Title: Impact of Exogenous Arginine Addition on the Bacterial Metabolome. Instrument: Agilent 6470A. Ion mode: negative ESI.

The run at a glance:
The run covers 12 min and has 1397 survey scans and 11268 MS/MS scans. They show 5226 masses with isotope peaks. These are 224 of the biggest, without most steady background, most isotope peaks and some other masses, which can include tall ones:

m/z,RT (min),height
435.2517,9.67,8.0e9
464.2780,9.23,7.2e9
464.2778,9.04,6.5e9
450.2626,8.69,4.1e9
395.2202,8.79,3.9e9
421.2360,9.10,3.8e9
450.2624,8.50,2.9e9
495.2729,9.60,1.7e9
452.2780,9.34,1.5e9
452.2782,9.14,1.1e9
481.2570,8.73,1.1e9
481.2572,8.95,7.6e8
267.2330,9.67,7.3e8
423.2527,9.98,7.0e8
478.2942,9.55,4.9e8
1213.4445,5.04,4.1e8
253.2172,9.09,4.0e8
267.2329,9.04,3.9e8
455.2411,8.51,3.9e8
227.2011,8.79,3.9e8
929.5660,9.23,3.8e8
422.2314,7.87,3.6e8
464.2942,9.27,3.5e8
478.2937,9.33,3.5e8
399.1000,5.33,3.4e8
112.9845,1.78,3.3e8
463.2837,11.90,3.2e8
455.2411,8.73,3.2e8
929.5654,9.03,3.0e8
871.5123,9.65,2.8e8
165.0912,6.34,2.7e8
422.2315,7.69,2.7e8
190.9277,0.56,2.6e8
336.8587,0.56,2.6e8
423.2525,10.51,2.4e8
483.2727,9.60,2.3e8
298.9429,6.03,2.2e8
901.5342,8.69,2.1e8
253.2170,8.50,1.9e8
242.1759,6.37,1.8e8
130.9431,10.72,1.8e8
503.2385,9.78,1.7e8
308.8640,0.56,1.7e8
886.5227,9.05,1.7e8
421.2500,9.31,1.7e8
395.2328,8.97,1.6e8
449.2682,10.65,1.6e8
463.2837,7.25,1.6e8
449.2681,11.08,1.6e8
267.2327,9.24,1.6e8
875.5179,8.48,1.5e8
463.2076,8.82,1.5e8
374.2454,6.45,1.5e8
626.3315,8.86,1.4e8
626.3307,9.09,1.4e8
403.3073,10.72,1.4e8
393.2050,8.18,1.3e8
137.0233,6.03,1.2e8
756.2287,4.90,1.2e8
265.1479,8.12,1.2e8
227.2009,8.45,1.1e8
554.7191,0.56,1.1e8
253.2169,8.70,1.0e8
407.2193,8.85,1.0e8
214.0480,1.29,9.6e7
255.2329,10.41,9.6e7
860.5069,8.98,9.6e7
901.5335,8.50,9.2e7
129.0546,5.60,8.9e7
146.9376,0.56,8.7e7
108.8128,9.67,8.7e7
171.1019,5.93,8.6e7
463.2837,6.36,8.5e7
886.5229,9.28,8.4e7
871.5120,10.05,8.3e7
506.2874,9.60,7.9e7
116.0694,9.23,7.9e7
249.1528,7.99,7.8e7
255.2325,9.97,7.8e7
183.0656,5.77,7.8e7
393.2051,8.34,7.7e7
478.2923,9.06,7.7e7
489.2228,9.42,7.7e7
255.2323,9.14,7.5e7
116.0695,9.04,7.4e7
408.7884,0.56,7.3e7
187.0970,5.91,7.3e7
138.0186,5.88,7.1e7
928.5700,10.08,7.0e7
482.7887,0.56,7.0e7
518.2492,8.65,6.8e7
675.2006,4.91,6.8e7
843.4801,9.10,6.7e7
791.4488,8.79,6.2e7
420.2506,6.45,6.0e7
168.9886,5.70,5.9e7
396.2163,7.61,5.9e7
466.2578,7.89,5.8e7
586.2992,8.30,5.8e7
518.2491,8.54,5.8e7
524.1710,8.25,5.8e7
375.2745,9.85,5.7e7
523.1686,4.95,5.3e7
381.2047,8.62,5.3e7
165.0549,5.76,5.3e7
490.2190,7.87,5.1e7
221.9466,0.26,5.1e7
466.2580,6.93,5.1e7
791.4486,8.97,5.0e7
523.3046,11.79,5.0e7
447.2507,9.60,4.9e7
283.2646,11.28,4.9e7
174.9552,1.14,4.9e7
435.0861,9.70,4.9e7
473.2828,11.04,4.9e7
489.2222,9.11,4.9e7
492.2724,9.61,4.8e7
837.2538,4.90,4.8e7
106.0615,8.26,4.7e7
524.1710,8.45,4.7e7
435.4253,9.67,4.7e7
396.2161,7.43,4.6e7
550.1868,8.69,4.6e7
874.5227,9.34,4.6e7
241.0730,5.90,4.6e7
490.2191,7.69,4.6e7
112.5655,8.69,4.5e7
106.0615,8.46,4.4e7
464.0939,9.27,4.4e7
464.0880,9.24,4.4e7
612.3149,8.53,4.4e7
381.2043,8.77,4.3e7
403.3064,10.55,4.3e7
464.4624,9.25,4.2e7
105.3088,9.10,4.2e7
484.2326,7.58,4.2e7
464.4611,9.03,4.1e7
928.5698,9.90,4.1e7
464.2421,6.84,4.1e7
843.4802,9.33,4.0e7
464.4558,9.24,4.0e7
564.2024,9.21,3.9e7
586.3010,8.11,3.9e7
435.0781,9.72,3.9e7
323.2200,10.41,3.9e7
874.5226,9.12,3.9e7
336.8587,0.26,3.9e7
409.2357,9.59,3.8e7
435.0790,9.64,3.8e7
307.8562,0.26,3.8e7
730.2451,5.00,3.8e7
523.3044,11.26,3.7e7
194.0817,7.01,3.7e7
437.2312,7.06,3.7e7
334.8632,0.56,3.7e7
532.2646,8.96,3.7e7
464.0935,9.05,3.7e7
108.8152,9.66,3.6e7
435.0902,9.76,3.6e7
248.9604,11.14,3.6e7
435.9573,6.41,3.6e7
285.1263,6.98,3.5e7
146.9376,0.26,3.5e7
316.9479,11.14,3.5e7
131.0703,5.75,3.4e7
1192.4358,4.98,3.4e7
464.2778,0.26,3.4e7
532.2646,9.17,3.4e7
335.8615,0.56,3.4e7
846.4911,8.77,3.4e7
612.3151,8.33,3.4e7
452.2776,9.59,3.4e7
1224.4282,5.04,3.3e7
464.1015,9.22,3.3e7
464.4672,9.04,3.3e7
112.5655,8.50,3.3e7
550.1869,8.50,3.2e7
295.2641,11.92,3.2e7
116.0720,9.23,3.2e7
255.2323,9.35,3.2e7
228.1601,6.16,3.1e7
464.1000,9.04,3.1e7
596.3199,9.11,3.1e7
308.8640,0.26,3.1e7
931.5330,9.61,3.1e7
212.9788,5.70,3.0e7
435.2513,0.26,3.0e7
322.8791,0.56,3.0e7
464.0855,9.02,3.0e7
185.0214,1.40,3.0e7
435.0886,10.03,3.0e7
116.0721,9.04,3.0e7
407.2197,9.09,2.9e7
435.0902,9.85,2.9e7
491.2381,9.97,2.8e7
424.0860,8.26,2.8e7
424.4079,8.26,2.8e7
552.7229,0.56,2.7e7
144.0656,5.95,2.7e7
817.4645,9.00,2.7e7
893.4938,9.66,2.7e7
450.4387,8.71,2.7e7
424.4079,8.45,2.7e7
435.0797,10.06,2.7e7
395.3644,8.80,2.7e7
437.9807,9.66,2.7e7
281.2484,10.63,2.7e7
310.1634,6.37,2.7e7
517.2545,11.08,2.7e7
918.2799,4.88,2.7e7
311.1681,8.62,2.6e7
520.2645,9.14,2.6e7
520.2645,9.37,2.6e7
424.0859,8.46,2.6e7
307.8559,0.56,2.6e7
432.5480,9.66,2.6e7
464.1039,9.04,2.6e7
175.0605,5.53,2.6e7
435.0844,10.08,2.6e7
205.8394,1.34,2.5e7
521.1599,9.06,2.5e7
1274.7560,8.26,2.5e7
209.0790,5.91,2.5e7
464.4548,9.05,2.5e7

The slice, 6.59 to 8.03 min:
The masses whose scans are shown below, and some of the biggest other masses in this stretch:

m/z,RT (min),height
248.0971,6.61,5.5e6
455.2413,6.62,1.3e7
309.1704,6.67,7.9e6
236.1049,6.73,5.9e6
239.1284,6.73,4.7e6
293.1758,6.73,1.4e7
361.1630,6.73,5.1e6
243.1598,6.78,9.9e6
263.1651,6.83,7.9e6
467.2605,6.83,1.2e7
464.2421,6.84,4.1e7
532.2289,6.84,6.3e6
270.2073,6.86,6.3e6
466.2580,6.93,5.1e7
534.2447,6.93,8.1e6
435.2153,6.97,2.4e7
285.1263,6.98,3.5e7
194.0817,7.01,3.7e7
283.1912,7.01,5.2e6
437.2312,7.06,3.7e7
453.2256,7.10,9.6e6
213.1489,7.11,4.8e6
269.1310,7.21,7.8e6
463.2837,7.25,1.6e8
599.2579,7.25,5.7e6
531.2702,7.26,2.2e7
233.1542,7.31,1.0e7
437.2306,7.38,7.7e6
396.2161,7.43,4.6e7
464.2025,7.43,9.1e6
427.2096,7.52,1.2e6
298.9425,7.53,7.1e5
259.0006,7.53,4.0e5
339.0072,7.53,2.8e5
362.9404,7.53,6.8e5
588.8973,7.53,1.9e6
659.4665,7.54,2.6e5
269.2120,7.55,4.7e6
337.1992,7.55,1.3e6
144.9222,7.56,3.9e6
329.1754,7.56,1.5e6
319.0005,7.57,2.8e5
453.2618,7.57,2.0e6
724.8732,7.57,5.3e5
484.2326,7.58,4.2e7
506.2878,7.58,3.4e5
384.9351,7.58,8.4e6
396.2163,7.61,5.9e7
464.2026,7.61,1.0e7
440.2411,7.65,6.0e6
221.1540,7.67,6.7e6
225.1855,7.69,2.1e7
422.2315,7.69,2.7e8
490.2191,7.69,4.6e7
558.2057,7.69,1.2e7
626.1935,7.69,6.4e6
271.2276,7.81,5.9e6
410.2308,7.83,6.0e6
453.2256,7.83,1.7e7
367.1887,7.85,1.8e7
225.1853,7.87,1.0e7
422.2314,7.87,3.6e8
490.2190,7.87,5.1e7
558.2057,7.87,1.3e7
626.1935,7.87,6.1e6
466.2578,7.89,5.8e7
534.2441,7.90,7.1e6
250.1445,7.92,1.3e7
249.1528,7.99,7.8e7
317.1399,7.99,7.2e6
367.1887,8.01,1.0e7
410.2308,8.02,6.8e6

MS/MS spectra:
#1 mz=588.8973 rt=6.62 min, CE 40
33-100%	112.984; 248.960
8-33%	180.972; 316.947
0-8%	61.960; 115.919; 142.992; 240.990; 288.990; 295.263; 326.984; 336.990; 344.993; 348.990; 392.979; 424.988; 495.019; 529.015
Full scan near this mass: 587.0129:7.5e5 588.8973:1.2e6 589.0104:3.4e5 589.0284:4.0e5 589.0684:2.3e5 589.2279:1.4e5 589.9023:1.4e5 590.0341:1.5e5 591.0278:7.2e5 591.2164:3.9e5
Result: Reads as inorganic or metal-containing ion. Estimated probability 0.80.

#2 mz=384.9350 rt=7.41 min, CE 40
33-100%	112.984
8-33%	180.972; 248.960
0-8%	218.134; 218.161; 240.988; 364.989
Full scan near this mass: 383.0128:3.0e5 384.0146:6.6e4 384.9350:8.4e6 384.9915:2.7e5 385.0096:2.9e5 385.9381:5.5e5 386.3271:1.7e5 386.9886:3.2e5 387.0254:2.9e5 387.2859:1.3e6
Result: Probably not a sample metabolite as such: salt cluster ion, C6O6F9Na2-. Estimated probability 0.96.

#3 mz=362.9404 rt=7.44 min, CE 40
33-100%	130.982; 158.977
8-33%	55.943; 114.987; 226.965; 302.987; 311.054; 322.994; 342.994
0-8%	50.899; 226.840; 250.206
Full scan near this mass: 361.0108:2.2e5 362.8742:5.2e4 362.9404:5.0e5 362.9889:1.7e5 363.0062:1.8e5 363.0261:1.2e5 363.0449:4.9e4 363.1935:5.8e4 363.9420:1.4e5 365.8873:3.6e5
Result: Reads as inorganic or metal-containing ion. Estimated probability 0.80. The spectrum may be mixed.

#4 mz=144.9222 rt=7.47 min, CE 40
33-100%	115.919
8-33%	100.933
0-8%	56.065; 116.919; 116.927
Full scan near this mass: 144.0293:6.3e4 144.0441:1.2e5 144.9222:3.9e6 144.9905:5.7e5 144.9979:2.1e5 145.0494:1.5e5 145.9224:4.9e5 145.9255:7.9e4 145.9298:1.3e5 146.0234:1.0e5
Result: Reads as inorganic or metal-containing ion. Estimated probability 0.80.

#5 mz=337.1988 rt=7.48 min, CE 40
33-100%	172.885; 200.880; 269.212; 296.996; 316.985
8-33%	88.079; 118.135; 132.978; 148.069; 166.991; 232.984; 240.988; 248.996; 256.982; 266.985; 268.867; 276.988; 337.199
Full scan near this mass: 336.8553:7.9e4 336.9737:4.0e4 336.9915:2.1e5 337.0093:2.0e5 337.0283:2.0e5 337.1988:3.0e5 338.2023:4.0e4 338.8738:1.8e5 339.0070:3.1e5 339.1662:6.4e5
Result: Tentative composition C19H29O5-. Much of the strong signal is not assigned to this ion. The spectrum may be mixed.

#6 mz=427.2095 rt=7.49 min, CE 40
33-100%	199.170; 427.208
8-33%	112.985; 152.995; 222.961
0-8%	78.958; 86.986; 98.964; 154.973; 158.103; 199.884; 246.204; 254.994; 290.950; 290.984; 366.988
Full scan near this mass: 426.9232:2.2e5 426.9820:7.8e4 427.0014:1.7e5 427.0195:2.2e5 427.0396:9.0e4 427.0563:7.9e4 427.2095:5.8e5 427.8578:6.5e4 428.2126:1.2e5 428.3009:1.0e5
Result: Ion formula C18H36O9P-; adduct and structure open. Estimated probability 0.97. Class: Glycerophospholipids.
Assigned peaks: 78.958 O3P-; 152.995 C3H6O5P-; 199.170 C12H23O2-; 427.208 precursor

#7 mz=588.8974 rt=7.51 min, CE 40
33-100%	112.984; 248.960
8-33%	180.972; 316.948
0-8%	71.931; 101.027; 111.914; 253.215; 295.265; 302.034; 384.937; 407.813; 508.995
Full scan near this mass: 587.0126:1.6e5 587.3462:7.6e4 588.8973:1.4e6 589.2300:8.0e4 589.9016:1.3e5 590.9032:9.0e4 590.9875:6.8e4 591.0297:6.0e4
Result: Reads as inorganic or metal-containing ion. Estimated probability 0.80.

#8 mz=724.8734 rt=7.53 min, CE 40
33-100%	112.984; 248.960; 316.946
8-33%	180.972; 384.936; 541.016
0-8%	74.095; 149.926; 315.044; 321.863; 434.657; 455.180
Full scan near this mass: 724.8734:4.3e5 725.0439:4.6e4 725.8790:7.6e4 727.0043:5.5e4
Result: Probably not a sample metabolite as such: salt cluster ion, C11H7O18F6Na8-. Estimated probability 0.87.

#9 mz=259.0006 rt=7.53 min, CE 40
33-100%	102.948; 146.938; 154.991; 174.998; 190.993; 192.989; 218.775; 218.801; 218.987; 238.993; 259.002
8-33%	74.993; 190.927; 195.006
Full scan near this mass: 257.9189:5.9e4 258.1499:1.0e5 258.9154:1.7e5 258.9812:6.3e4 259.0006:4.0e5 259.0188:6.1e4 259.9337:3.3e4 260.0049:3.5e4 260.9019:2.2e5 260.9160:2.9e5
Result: Probably not a sample metabolite as such: copper adduct ion, CuC6H11N3O3Na-. Estimated probability 0.67.

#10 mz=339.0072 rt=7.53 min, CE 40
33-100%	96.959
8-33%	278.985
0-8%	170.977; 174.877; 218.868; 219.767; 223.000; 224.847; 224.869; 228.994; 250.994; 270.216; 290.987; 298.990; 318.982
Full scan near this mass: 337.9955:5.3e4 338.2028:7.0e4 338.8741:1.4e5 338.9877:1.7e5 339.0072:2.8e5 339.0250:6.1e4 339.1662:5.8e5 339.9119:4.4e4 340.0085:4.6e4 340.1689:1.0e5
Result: Reads as inorganic or metal-containing ion. Estimated probability 0.80. The spectrum may be mixed.

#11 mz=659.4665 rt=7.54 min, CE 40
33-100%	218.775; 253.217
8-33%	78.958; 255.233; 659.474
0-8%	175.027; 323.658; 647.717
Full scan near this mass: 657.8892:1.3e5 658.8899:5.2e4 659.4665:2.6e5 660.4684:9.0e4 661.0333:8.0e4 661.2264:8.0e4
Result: C36H68O8P-; most likely C36H69O8P as [M-H]-. No structure assigned. Estimated probability 0.98. Class: Glycerophospholipids.
Possible structures for C36H69O8P [M-H]- (probability): CCCCC=CCCCCCCCCCC(=O)OC(COC(=O)CCCCCCCCCCCCCCC)COP(=O)(O)OC 0.23; CCCCCCC=CCCCCCCCC(=O)OC(COC(=O)CCCCCCCCCCCCCC)COP(=O)(O)OCC 0.04; none of these 0.73
Assigned peaks: 78.958 O3P-; 253.217 C16H29O2-; 255.233 C16H31O2-

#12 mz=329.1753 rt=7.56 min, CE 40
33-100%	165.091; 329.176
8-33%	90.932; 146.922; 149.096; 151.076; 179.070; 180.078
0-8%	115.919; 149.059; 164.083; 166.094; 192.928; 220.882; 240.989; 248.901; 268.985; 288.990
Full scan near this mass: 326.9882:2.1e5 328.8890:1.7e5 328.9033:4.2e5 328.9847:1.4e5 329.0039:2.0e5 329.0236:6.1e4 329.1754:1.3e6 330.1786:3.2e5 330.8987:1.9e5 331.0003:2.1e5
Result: C20H25O4-; most likely C20H26O4 as [M-H]-. No structure assigned. Estimated probability 0.99.
Assigned peaks: 149.096 C10H13O- (loss of C10H12O3); 151.076 C9H11O2- (loss of C11H14O2); 165.091 C10H13O2- (loss of C10H12O2); 179.070 C10H11O3- (loss of C10H14O); 329.176 precursor

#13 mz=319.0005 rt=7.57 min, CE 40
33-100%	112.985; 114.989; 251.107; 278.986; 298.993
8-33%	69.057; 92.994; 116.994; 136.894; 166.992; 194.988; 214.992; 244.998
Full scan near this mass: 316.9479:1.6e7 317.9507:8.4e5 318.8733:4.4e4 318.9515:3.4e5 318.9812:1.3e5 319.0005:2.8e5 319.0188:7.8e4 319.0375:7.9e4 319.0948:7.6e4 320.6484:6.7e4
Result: Neutral losses: HF to 298.993. No formula scored well. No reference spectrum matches. The spectrum may be mixed.

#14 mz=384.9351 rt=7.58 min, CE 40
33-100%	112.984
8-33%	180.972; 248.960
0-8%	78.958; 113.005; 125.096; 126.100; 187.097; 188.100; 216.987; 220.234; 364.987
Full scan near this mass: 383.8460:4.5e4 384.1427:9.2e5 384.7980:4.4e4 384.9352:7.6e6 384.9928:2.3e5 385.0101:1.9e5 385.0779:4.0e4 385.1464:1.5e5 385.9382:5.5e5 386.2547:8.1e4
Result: Probably not a sample metabolite as such: salt cluster ion, C6O6F9Na2-. Estimated probability 0.96.

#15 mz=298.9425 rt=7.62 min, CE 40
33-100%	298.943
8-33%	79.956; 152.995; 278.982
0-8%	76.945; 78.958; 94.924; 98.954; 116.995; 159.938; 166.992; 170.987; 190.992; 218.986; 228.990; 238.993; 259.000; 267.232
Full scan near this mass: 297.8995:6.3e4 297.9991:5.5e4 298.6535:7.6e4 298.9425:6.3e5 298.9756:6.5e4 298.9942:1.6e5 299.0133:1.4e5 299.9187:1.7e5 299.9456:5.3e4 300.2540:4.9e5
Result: Reads as inorganic or metal-containing ion. A better scan would help confirm this. Estimated probability 0.78.

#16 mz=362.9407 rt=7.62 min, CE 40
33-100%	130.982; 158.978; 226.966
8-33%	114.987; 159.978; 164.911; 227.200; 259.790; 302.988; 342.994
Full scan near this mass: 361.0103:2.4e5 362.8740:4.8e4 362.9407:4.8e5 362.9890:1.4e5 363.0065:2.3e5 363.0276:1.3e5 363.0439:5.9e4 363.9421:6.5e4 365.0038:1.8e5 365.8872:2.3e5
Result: Reads as inorganic or metal-containing ion. Estimated probability 0.80. The spectrum may be mixed.

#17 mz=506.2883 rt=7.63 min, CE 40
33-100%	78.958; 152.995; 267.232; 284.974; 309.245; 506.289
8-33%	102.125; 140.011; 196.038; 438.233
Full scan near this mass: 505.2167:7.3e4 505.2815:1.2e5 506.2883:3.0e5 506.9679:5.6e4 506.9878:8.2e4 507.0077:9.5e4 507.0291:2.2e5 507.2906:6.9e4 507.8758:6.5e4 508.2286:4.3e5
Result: Ion formula C24H45NO8P-; adduct and structure open. Estimated probability 0.94.
Assigned peaks: 78.958 O3P-; 140.011 C2H7NO4P-; 152.995 C3H6O5P-; 196.038 C5H11NO5P-; 267.232 C17H31O2-; 506.289 precursor

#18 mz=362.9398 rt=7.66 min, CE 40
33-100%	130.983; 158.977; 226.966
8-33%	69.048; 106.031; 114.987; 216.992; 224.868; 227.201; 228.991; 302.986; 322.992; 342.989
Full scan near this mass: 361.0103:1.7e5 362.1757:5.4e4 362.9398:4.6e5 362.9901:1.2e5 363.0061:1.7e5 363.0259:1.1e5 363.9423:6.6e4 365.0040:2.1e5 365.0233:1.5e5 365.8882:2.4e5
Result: Reads as inorganic or metal-containing ion. Estimated probability 0.80.

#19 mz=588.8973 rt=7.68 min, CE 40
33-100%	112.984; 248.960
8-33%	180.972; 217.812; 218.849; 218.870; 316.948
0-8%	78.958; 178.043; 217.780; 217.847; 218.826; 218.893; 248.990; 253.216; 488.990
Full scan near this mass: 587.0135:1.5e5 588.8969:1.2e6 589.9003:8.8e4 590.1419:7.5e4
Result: Reads as inorganic or metal-containing ion. Estimated probability 0.80.

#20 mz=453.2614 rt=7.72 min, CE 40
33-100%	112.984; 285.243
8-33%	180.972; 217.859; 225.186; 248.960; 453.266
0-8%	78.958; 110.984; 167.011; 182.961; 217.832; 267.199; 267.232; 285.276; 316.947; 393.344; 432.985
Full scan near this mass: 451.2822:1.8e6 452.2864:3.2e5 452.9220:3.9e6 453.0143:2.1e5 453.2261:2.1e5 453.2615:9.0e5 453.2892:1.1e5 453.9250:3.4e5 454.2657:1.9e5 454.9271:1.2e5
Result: Tentative composition C21H42O8P-. Another ion of the same compound would help confirm this. Much of the strong signal is not assigned to this ion. The spectrum may be mixed.

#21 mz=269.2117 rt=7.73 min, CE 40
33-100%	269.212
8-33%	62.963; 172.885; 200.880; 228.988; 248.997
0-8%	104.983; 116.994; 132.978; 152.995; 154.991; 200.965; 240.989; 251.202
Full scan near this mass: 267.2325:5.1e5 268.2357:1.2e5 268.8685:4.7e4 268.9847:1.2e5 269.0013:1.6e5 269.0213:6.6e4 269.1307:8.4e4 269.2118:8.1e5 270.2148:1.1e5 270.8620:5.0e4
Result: Ion formula C16H29O3-; adduct and structure open. A better scan would help confirm this.

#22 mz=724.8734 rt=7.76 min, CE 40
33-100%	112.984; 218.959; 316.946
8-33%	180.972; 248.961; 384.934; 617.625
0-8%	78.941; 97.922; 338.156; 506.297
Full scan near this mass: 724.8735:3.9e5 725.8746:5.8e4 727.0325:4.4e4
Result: Probably not a sample metabolite as such: salt cluster ion, C11H7O18F6Na8-. Estimated probability 0.54.

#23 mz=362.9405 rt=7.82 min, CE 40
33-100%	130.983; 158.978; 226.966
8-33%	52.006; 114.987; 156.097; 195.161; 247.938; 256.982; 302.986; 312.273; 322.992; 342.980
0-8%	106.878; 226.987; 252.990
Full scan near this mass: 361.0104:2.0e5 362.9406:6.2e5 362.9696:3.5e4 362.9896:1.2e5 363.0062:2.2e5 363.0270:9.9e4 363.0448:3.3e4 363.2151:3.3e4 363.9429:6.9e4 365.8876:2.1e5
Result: Reads as inorganic or metal-containing ion. Estimated probability 0.80.

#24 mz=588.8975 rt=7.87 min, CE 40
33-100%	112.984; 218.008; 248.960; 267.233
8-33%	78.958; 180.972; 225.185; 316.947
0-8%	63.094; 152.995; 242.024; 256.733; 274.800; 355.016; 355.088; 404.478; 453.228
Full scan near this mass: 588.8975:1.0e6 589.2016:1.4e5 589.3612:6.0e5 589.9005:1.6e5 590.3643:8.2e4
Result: Reads as inorganic or metal-containing ion. Estimated probability 0.80.

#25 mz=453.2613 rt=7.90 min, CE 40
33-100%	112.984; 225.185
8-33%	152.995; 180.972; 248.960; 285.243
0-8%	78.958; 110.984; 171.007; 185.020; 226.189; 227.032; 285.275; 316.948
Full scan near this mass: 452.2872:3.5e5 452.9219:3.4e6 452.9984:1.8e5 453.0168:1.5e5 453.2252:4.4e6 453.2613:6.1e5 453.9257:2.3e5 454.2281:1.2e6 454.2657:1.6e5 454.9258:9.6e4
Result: Tentative composition C21H42O8P-. Another ion of the same compound would help confirm this. Estimated probability 0.64. The spectrum may be mixed.
Assigned peaks: 78.958 O3P-; 152.995 C3H6O5P-; 225.185 C14H25O2-; 285.243 C17H33O3- (loss of C4H9O5P)

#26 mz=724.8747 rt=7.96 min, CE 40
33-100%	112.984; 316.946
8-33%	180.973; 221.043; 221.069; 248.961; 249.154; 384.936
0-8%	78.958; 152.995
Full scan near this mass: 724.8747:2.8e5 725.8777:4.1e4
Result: Probably not a sample metabolite as such: salt cluster ion, C11H7O18F6Na8-. Estimated probability 0.54.

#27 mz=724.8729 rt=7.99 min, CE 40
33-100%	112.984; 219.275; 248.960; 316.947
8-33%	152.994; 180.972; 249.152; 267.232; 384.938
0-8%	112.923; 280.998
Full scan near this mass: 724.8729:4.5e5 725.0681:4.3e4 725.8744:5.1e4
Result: Probably not a sample metabolite as such: salt cluster ion, C11H7O18F6Na8-. Estimated probability 0.54.

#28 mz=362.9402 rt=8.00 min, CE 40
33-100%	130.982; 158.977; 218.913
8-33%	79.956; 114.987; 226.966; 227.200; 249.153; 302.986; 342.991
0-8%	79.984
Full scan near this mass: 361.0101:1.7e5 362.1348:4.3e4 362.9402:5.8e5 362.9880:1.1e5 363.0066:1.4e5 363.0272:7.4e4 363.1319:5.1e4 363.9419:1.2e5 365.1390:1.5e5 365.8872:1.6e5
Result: Reads as inorganic or metal-containing ion. Estimated probability 0.80.

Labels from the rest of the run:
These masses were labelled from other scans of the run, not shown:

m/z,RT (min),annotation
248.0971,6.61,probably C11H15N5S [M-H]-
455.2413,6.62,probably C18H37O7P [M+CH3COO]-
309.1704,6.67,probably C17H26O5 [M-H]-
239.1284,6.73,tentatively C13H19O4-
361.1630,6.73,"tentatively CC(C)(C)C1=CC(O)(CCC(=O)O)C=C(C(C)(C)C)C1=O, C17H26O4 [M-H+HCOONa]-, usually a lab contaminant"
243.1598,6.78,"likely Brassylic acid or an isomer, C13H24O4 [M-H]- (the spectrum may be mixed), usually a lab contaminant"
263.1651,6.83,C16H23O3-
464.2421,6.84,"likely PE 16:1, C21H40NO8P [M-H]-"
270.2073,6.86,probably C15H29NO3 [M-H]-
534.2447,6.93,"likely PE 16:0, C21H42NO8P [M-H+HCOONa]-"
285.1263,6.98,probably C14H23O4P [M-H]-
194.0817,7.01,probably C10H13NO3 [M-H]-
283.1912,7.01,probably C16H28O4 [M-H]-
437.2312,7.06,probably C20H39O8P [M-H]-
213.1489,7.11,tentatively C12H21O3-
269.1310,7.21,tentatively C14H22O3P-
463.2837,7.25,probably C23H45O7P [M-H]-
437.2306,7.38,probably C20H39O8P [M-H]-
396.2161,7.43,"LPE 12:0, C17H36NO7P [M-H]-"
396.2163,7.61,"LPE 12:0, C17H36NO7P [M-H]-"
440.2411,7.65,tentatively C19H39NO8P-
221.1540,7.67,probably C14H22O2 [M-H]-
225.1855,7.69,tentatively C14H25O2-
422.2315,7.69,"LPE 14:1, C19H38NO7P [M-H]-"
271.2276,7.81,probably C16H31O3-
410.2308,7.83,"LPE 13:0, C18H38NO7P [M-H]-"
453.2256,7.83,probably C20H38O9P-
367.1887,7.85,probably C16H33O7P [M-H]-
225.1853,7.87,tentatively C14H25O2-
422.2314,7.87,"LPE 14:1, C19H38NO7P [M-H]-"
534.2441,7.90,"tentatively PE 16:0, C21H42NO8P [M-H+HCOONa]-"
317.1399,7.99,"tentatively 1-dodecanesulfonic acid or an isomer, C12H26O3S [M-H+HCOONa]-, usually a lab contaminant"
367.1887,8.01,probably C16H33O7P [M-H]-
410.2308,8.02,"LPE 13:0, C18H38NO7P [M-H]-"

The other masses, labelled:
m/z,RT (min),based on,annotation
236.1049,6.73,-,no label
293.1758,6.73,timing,"probably [M-H]- of the molecule that gives 361.1630 (tentatively CC(C)(C)C1=CC(O)(CCC(=O)O)C=C(C(C)(C)C)C1=O), usually a lab contaminant"
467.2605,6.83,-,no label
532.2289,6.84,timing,probably [M-H+HCOONa]- of the molecule that gives 464.2421 (likely PE 16:1)
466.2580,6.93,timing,probably [M-H]- of the molecule that gives 534.2447 (likely PE 16:0)
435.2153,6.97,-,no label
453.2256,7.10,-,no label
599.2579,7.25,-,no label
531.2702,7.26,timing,probably [M-H+HCOONa]- of the molecule that gives 463.2837 (C23H45O7P)
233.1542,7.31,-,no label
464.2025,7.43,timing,probably [M-H+HCOONa]- of the molecule that gives 396.2161 (LPE 12:0)
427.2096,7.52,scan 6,C18H36O9P-
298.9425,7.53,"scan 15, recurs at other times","probably an inorganic or metal-containing ion (perhaps background, or a peak's tail)"
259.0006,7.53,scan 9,probably a copper adduct ion
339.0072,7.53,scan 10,probably an inorganic or metal-containing ion
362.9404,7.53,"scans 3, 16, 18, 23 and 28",probably an inorganic or metal-containing ion
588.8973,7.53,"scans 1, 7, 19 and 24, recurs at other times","probably an inorganic or metal-containing ion (perhaps background, or a peak's tail)"
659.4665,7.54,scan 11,probably C36H69O8P [M-H]-
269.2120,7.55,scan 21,probably C16H29O3-
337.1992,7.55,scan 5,tentatively C19H29O5- (the spectrum may be mixed)
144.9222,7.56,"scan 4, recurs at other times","probably an inorganic or metal-containing ion (perhaps background, or a peak's tail)"
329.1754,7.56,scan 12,probably C20H26O4 [M-H]-
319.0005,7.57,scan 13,no label
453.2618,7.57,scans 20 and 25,tentatively C21H42O8P- (the spectrum may be mixed)
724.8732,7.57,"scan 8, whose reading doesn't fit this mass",no label
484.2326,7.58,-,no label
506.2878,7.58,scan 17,C24H45NO8P-
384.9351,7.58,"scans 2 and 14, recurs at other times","probably a salt cluster ion (perhaps background, or a peak's tail)"
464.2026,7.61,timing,probably [M-H+HCOONa]- of the molecule that gives 396.2163 (LPE 12:0)
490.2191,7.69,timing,probably [M-H+HCOONa]- of the molecule that gives 422.2315 (LPE 14:1)
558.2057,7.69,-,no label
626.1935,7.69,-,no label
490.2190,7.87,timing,probably [M-H+HCOONa]- of the molecule that gives 422.2314 (LPE 14:1)
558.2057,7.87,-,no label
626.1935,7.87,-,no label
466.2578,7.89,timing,probably [M-H]- of the molecule that gives 534.2441 (tentatively PE 16:0)
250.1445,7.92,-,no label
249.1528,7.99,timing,"probably [M-H]- of the molecule that gives 317.1399 (tentatively 1-dodecanesulfonic acid or an isomer), usually a lab contaminant"

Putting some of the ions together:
- At 6.73 min, 2 masses probably come from one molecule, tentatively CC(C)(C)C1=CC(O)(CCC(=O)O)C=C(C(C)(C)C)C1=O (C17H26O4), usually a lab contaminant: 361.1630 [M-H+HCOONa]- and 293.1758 [M-H]-.
- At 6.84 min, 2 masses probably come from one molecule, likely PE 16:1 (C21H40NO8P): 464.2421 [M-H]- and 532.2289 [M-H+HCOONa]-.
- At 6.93 min, 2 masses probably come from one molecule, likely PE 16:0 (C21H42NO8P): 534.2447 [M-H+HCOONa]- and 466.2580 [M-H]-.
- At 7.25 min, 2 masses probably come from one molecule, C23H45O7P: 463.2837 [M-H]- and 531.2702 [M-H+HCOONa]-.
- At 7.43 min, 2 masses probably come from one molecule, LPE 12:0 (C17H36NO7P): 396.2161 [M-H]- and 464.2025 [M-H+HCOONa]-.
- At 7.61 min, 2 masses probably come from one molecule, LPE 12:0 (C17H36NO7P): 396.2163 [M-H]- and 464.2026 [M-H+HCOONa]-.
- At 7.69 min, 2 masses probably come from one molecule, LPE 14:1 (C19H38NO7P): 422.2315 [M-H]- and 490.2191 [M-H+HCOONa]-.
- At 7.87 min, 2 masses probably come from one molecule, LPE 14:1 (C19H38NO7P): 422.2314 [M-H]- and 490.2190 [M-H+HCOONa]-.
- At 7.90 min, 2 masses probably come from one molecule, tentatively PE 16:0 (C21H42NO8P): 534.2441 [M-H+HCOONa]- and 466.2578 [M-H]-.
- At 7.99 min, 2 masses probably come from one molecule, tentatively 1-dodecanesulfonic acid or an isomer (C12H26O3S), usually a lab contaminant: 317.1399 [M-H+HCOONa]- and 249.1528 [M-H]-.